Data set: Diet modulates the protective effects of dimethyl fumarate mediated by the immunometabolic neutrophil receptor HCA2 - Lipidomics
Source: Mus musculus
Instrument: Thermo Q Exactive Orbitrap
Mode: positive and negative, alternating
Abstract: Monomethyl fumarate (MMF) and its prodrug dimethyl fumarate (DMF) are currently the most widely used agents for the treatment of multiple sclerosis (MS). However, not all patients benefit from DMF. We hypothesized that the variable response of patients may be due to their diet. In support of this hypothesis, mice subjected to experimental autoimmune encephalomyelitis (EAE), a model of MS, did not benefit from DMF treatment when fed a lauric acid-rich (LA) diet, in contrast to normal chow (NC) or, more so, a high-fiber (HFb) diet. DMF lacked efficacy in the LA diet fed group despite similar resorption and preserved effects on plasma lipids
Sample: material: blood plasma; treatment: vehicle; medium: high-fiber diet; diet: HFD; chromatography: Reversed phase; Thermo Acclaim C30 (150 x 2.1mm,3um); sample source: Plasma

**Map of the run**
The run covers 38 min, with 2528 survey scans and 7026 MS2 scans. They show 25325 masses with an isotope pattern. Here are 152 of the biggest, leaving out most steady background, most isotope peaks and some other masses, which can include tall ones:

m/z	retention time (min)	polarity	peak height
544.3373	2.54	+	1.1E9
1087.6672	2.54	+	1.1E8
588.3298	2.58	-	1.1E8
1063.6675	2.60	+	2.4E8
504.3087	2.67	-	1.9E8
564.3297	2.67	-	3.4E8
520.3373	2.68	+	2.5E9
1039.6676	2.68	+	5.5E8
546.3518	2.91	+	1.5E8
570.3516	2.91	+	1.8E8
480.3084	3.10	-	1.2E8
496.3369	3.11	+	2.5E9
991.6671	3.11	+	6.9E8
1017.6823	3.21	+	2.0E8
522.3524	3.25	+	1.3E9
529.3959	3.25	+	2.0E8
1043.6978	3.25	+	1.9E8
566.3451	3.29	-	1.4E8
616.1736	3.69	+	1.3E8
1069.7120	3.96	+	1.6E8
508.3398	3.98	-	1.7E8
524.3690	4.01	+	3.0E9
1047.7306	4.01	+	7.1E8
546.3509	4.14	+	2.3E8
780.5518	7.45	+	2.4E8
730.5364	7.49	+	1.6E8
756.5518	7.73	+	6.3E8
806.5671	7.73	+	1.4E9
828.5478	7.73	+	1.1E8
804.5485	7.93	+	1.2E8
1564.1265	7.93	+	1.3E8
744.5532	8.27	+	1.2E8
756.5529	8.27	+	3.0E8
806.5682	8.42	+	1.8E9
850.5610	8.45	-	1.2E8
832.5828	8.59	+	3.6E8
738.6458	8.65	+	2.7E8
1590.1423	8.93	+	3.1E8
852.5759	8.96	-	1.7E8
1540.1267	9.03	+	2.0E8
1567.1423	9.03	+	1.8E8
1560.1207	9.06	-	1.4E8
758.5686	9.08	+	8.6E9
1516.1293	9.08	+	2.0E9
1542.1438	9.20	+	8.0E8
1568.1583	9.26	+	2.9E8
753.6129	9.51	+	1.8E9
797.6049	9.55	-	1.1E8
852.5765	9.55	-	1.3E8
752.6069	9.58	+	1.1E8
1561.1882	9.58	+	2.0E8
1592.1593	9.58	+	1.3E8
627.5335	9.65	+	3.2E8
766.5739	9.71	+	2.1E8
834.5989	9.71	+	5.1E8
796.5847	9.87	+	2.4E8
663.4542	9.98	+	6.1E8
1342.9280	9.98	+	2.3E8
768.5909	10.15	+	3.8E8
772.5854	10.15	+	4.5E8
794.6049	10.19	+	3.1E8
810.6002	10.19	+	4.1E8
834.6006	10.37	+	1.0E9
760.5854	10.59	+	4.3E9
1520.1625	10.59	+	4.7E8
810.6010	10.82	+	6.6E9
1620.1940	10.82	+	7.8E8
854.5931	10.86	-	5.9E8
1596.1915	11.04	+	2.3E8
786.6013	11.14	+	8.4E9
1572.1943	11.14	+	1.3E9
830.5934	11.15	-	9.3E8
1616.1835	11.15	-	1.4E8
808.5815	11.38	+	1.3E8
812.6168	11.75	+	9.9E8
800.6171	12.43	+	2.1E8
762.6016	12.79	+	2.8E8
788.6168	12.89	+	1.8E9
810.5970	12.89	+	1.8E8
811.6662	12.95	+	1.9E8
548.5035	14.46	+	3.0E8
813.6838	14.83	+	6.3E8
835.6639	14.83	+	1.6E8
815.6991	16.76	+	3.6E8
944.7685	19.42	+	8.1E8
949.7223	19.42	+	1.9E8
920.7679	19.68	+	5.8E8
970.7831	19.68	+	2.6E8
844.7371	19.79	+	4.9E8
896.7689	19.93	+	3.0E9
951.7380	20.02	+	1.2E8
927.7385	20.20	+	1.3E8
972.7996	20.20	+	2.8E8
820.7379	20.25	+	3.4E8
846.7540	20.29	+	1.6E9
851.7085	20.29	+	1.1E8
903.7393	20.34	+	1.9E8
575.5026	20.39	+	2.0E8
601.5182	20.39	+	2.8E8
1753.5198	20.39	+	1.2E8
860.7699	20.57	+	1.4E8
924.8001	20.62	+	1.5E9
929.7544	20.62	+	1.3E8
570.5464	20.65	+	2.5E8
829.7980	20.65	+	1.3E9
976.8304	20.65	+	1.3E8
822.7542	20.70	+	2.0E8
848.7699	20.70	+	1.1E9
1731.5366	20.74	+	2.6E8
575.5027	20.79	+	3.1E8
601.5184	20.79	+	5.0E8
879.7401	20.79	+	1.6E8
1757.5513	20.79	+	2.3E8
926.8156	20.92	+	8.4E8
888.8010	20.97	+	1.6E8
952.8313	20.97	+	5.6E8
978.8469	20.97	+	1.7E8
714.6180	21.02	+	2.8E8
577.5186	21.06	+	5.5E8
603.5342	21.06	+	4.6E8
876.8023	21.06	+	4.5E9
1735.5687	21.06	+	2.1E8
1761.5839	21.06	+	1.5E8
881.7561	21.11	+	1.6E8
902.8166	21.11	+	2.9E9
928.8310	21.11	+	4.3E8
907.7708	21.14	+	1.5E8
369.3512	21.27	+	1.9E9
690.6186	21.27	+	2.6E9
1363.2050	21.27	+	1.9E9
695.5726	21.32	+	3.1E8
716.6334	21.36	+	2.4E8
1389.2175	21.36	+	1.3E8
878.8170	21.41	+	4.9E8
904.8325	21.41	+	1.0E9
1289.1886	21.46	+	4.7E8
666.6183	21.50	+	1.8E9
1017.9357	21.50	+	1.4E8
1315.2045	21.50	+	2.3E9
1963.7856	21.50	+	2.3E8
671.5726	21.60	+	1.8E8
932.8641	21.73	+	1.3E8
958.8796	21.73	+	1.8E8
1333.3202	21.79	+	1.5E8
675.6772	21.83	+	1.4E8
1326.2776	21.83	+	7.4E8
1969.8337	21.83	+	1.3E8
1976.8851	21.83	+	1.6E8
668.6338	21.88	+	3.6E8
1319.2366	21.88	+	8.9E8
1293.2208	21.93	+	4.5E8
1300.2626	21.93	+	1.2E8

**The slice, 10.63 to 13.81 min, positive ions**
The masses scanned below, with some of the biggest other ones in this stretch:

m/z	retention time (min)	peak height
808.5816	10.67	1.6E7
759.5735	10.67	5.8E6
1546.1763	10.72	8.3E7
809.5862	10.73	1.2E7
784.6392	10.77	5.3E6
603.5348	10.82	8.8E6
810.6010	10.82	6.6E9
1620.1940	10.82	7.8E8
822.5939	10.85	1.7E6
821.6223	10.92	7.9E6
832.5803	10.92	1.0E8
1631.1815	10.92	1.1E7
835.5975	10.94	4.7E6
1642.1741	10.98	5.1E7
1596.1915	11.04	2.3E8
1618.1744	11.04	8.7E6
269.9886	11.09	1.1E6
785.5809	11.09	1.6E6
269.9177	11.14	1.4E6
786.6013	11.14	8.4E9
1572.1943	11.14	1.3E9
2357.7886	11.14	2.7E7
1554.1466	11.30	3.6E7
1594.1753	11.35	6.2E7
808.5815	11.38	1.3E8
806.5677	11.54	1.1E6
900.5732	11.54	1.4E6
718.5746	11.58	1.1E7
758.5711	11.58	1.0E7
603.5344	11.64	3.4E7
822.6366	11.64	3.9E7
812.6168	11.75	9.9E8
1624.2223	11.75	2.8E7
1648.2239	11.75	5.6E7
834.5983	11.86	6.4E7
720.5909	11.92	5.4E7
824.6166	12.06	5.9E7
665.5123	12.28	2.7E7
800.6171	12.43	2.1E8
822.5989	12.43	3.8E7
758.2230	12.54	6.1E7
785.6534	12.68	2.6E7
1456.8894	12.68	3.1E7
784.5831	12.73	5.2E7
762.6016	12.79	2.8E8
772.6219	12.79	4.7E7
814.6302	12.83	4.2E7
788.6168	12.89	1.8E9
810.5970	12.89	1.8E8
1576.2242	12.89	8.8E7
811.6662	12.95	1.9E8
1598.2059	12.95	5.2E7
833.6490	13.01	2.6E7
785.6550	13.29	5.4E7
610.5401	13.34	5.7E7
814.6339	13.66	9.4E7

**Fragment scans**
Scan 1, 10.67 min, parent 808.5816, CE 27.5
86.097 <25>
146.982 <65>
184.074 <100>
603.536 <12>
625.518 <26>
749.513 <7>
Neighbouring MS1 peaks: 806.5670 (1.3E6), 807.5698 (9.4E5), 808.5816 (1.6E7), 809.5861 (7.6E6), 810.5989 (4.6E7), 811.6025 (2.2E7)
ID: Tentative composition C44H84NNaO8P+. (p = 0.77).
Peak assignments:
- 86.097 = C5H12N+
- 146.982 = C2H5NaO4P+
- 749.513 = C41H75NaO8P+ (loss of C3H9N)

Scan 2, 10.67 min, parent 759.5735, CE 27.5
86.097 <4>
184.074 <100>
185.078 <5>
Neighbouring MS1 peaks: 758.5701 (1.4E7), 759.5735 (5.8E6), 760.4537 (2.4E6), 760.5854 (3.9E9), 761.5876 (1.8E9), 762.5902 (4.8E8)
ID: [M+H]+ of PC 34:2, C42H80NO8P. What was isolated is the M+1 isotope of that ion. (p = 0.90)

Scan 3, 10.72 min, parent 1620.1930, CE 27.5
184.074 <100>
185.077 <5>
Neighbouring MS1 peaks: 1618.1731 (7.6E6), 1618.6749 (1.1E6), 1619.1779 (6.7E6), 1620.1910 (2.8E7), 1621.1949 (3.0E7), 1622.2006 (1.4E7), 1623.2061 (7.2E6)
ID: [2M+H]+ of PC 38:4, C46H84NO8P. This ion alone may not settle the call. (p = 0.91).
Peak assignments:
- 184.074 = C5H15NO4P+

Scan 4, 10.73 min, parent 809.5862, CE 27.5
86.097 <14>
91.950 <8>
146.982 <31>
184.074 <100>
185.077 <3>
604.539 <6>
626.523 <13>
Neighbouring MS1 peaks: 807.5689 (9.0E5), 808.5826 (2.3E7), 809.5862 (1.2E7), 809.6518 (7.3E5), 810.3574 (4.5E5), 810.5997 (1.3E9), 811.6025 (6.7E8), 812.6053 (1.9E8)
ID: Tentative composition C44H84NNaO8P+. What was isolated is the M+1 isotope of that ion. (p = 0.74)

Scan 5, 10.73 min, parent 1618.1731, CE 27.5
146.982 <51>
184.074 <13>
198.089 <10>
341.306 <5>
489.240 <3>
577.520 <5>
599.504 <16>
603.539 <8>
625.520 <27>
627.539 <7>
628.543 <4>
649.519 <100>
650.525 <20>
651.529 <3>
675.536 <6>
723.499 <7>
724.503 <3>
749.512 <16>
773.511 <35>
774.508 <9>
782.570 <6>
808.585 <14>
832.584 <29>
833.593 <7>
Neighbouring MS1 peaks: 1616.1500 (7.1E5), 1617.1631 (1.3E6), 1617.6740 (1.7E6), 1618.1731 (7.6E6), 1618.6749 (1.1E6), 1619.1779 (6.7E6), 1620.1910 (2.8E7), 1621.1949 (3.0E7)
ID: Composition C90H168N2NaO16P2+; not identified further. This ion alone may not settle the call. Much of the strong signal is not assigned to this ion.

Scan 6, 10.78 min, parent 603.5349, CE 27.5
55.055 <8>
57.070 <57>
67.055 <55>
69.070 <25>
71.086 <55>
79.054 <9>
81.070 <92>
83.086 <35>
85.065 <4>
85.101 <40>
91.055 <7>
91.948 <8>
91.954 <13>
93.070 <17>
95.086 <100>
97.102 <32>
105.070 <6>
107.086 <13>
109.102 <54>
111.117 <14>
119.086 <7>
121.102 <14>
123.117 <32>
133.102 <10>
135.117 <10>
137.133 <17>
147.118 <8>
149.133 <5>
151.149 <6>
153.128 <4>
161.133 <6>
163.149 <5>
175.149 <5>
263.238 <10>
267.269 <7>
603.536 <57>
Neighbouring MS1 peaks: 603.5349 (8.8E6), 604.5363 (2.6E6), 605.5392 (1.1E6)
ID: Ion C39H71O4+, likely [M+H-H2O]+ of C39H72O5; structure open. (p = 0.86).
Peak assignments:
- 55.055 = C4H7+
- 57.070 = C4H9+
- 67.055 = C5H7+
- 69.070 = C5H9+
- 71.086 = C5H11+
- 79.054 = C6H7+
- 81.070 = C6H9+
- 83.086 = C6H11+
- 85.065 = C5H9O+
- 85.101 = C6H13+
- 91.055 = C7H7+
- 93.070 = C7H9+
- 95.086 = C7H11+
- 97.102 = C7H13+
- 105.070 = C8H9+
- 107.086 = C8H11+
- 109.102 = C8H13+
- 111.117 = C8H15+
- 119.086 = C9H11+
- 121.102 = C9H13+
- 123.117 = C9H15+
- 133.102 = C10H13+
- 135.117 = C10H15+
- 137.133 = C10H17+
- 147.118 = C11H15+
- 149.133 = C11H17+
- 151.149 = C11H19+
- 161.133 = C12H17+
- 163.149 = C12H19+
- 175.149 = C13H19+
- 263.238 = C18H31O+
- 267.269 = C18H35O+
- 603.536 = C39H71O4+ (precursor)

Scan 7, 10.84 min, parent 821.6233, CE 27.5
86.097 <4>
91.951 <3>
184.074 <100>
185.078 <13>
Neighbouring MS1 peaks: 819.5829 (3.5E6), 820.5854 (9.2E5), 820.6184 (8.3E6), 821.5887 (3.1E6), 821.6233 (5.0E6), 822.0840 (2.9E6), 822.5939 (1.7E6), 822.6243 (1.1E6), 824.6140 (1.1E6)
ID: Probably PC O-40:6, C48H86NO7P, as [M+H]+. What was isolated is the M+1 isotope of that ion. (p = 0.78) The spectrum may be mixed.

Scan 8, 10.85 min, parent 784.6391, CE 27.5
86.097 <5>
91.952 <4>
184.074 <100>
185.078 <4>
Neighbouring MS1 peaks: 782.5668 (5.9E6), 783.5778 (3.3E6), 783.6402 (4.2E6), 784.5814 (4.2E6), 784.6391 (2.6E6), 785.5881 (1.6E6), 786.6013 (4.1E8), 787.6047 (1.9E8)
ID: Probably SM 40:3;O2, C45H87N2O6P, as [M+H]+. What was isolated is the M+1 isotope of that ion. (p = 0.82) The spectrum may be mixed.

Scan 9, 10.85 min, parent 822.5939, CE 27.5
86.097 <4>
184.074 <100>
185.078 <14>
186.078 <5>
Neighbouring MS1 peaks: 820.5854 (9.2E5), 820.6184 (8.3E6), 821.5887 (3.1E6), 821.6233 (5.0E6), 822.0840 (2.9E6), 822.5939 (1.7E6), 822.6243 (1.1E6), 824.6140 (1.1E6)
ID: Tentative composition C47H83NO8P+.

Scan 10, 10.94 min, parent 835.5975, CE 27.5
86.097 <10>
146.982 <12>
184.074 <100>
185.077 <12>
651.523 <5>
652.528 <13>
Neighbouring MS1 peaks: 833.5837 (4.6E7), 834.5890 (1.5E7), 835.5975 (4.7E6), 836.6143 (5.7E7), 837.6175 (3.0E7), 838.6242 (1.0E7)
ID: A weak lead: PC 40:6, C48H84NO8P, [M+H]+. What was isolated is the M+1 isotope of that ion. (p = 0.55)

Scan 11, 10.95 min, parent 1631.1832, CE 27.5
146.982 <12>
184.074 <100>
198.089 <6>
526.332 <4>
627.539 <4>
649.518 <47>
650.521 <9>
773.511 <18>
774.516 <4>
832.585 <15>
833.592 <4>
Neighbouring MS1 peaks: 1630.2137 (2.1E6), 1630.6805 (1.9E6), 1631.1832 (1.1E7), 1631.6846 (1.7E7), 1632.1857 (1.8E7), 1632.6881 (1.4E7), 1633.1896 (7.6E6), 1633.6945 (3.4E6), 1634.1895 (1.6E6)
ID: Likely multiply charged ion. This ion alone may not settle the call. (p = 0.90)

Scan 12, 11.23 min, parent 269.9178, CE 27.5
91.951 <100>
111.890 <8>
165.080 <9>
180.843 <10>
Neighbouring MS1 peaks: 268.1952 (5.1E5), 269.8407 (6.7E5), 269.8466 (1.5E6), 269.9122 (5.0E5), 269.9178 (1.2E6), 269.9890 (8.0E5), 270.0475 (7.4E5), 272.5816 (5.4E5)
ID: Likely inorganic or metal-containing ion. (p = 0.65) The spectrum may be mixed.

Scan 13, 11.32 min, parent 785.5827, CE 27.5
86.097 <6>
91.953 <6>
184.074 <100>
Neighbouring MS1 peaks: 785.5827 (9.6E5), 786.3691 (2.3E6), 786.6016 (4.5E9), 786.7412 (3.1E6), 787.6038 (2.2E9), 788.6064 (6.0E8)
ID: Tentative composition C43H82N2O8P+. This ion alone may not settle the call. (p = 0.62) The spectrum may be mixed.
Peak assignments:
- 86.097 = C5H12N+
- 184.074 = C5H15NO4P+

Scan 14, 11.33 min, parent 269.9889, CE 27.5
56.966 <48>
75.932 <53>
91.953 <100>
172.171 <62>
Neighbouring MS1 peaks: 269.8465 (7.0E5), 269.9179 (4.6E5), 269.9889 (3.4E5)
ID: Likely inorganic or metal-containing ion. (p = 0.65) The spectrum may be mixed.

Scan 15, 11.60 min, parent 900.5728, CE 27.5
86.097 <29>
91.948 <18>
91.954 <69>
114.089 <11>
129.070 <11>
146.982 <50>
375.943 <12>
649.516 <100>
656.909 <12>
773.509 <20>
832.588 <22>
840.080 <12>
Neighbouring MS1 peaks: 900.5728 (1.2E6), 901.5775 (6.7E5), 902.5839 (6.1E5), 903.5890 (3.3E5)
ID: By mass alone: 129.070 C10H9+, 86.097 C5H12N+. No formula scored well. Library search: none.

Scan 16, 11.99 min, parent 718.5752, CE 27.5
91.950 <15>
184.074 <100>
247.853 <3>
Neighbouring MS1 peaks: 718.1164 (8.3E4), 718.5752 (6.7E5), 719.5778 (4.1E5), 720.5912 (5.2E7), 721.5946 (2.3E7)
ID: Probably PC O-32:1, C40H80NO7P, as [M+H]+. (p = 0.82).
Peak assignments:
- 184.074 = C5H15NO4P+

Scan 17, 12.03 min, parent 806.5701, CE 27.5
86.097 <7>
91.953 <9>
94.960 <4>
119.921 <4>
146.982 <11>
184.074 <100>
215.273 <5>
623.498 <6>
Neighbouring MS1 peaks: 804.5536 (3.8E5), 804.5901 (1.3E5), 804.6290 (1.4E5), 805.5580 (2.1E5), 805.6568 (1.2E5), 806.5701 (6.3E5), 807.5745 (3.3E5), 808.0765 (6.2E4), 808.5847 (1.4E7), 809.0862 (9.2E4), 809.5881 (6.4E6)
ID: Ion C46H81NO8P+, likely [M+H]+ of C46H80NO8P; structure open. (p = 0.89).
Peak assignments:
- 86.097 = C5H12N+
- 184.074 = C5H15NO4P+

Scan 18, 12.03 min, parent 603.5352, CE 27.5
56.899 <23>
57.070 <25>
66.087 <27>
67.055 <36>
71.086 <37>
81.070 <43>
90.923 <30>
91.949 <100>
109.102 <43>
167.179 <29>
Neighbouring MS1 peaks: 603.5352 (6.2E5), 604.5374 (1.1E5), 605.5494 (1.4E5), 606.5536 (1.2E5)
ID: By mass alone: 167.179 C12H23+, 109.102 C8H13+, 81.070 C6H9+, 71.086 C5H11+, 67.055 C5H7+, 57.070 C4H9+. No formula scored well. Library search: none.

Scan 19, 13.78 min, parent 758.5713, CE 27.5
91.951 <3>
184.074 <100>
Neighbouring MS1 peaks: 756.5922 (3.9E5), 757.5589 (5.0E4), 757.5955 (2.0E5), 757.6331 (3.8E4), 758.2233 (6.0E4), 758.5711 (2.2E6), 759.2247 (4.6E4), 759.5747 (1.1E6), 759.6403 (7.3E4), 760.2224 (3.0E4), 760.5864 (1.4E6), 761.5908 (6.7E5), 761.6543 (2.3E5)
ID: Ion C42H81NO8P+, likely [M+H]+ of C42H80NO8P; structure open. (p = 0.74).
Peak assignments:
- 184.074 = C5H15NO4P+

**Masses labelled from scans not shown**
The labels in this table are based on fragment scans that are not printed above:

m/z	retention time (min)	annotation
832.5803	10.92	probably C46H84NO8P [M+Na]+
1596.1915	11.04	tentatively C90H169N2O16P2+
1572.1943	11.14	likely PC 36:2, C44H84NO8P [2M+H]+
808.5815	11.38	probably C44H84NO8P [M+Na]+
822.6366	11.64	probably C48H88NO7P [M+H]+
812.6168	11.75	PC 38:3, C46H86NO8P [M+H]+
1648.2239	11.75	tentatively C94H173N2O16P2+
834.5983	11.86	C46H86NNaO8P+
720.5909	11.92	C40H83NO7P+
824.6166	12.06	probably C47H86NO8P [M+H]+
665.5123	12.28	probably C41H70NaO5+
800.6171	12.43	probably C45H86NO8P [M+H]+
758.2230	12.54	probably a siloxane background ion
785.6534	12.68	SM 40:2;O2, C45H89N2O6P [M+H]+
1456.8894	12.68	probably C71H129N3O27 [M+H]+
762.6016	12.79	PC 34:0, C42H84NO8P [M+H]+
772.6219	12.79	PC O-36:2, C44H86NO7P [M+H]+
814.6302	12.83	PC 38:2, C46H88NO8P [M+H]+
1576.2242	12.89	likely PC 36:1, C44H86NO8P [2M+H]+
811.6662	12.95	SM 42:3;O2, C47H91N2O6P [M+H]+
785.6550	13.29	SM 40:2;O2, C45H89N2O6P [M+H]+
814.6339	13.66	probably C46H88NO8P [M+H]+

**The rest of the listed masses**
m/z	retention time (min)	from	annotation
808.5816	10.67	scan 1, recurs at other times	tentatively C44H84NNaO8P+ (perhaps background, or a peak's tail)
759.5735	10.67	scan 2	perhaps an isotope peak of C42H81NO8P+
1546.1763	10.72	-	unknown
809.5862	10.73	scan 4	perhaps an isotope peak of C44H84NNaO8P+
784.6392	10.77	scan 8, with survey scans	probably an isotope peak of 783.6378
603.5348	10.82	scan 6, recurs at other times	probably C39H72O5 [M+H-H2O]+ (perhaps background, or a peak's tail)
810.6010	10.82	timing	probably [M+H]+ of the molecule that gives 1620.1940 (likely PC 38:4)
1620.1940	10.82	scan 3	likely PC 38:4, C46H84NO8P [2M+H]+
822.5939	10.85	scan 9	perhaps an isotope peak of C47H83NO8P+
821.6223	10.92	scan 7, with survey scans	probably an isotope peak of 820.6191
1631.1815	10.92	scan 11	probably a multiply charged ion
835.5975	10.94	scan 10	perhaps an isotope peak of C48H85NO8P+
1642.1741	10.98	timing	probably [2M+Na]+ of the molecule that gives 832.5803 (C46H84NO8P)
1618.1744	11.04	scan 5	probably C90H168N2NaO16P2+ (the spectrum may be mixed)
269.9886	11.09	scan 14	probably an inorganic or metal-containing ion
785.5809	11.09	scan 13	tentatively C43H82N2O8P+ (the spectrum may be mixed)
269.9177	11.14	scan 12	probably an inorganic or metal-containing ion
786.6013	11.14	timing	probably [M+H]+ of the molecule that gives 1572.1943 (likely PC 36:2)
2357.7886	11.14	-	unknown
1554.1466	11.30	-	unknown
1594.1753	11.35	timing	probably [2M+Na]+ of the molecule that gives 808.5815 (C44H84NO8P)
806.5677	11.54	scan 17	probably C46H80NO8P [M+H]+
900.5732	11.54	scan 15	unknown
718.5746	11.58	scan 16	likely PC O-32:1, C40H80NO7P [M+H]+
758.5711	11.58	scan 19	probably C42H80NO8P [M+H]+
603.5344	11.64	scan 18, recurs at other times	unknown (perhaps background, or a peak's tail)
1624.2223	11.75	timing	probably [2M+H]+ of the molecule that gives 812.6168 (PC 38:3)
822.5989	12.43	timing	probably [M+Na]+ of the molecule that gives 800.6171 (C45H86NO8P)
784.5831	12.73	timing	probably [M+Na]+ of the molecule that gives 762.6016 (PC 34:0)
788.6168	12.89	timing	probably [M+H]+ of the molecule that gives 1576.2242 (likely PC 36:1)
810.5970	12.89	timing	probably [M+Na]+ of the molecule that gives 1576.2242 (likely PC 36:1)
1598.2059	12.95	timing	probably [2M+Na]+ of the molecule that gives 1576.2242 (likely PC 36:1)
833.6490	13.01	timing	probably [M+Na]+ of the molecule that gives 811.6662 (SM 42:3;O2)
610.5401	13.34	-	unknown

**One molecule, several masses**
- At 10.82 min, 2 masses probably come from one molecule, likely PC 38:4 (C46H84NO8P): 1620.1940 [2M+H]+ and 810.6010 [M+H]+.
- At 10.92 min, 2 masses probably come from one molecule, C46H84NO8P: 832.5803 [M+Na]+ and 1642.1741 [2M+Na]+.
- At 11.14 min, 2 masses probably come from one molecule, likely PC 36:2 (C44H84NO8P): 1572.1943 [2M+H]+ and 786.6013 [M+H]+.
- At 11.38 min, 2 masses probably come from one molecule, C44H84NO8P: 808.5815 [M+Na]+ and 1594.1753 [2M+Na]+.
- At 11.75 min, 2 masses probably come from one molecule, PC 38:3 (C46H86NO8P): 812.6168 [M+H]+ and 1624.2223 [2M+H]+.
- At 12.43 min, 2 masses probably come from one molecule, C45H86NO8P: 800.6171 [M+H]+ and 822.5989 [M+Na]+.
- At 12.79 min, 2 masses probably come from one molecule, PC 34:0 (C42H84NO8P): 762.6016 [M+H]+ and 784.5831 [M+Na]+.
- At 12.89 min, 4 masses probably come from one molecule, likely PC 36:1 (C44H86NO8P): 1576.2242 [2M+H]+, 788.6168 [M+H]+, 810.5970 [M+Na]+ and 1598.2059 [2M+Na]+.
- At 12.95 min, 2 masses probably come from one molecule, SM 42:3;O2 (C47H91N2O6P): 811.6662 [M+H]+ and 833.6490 [M+Na]+.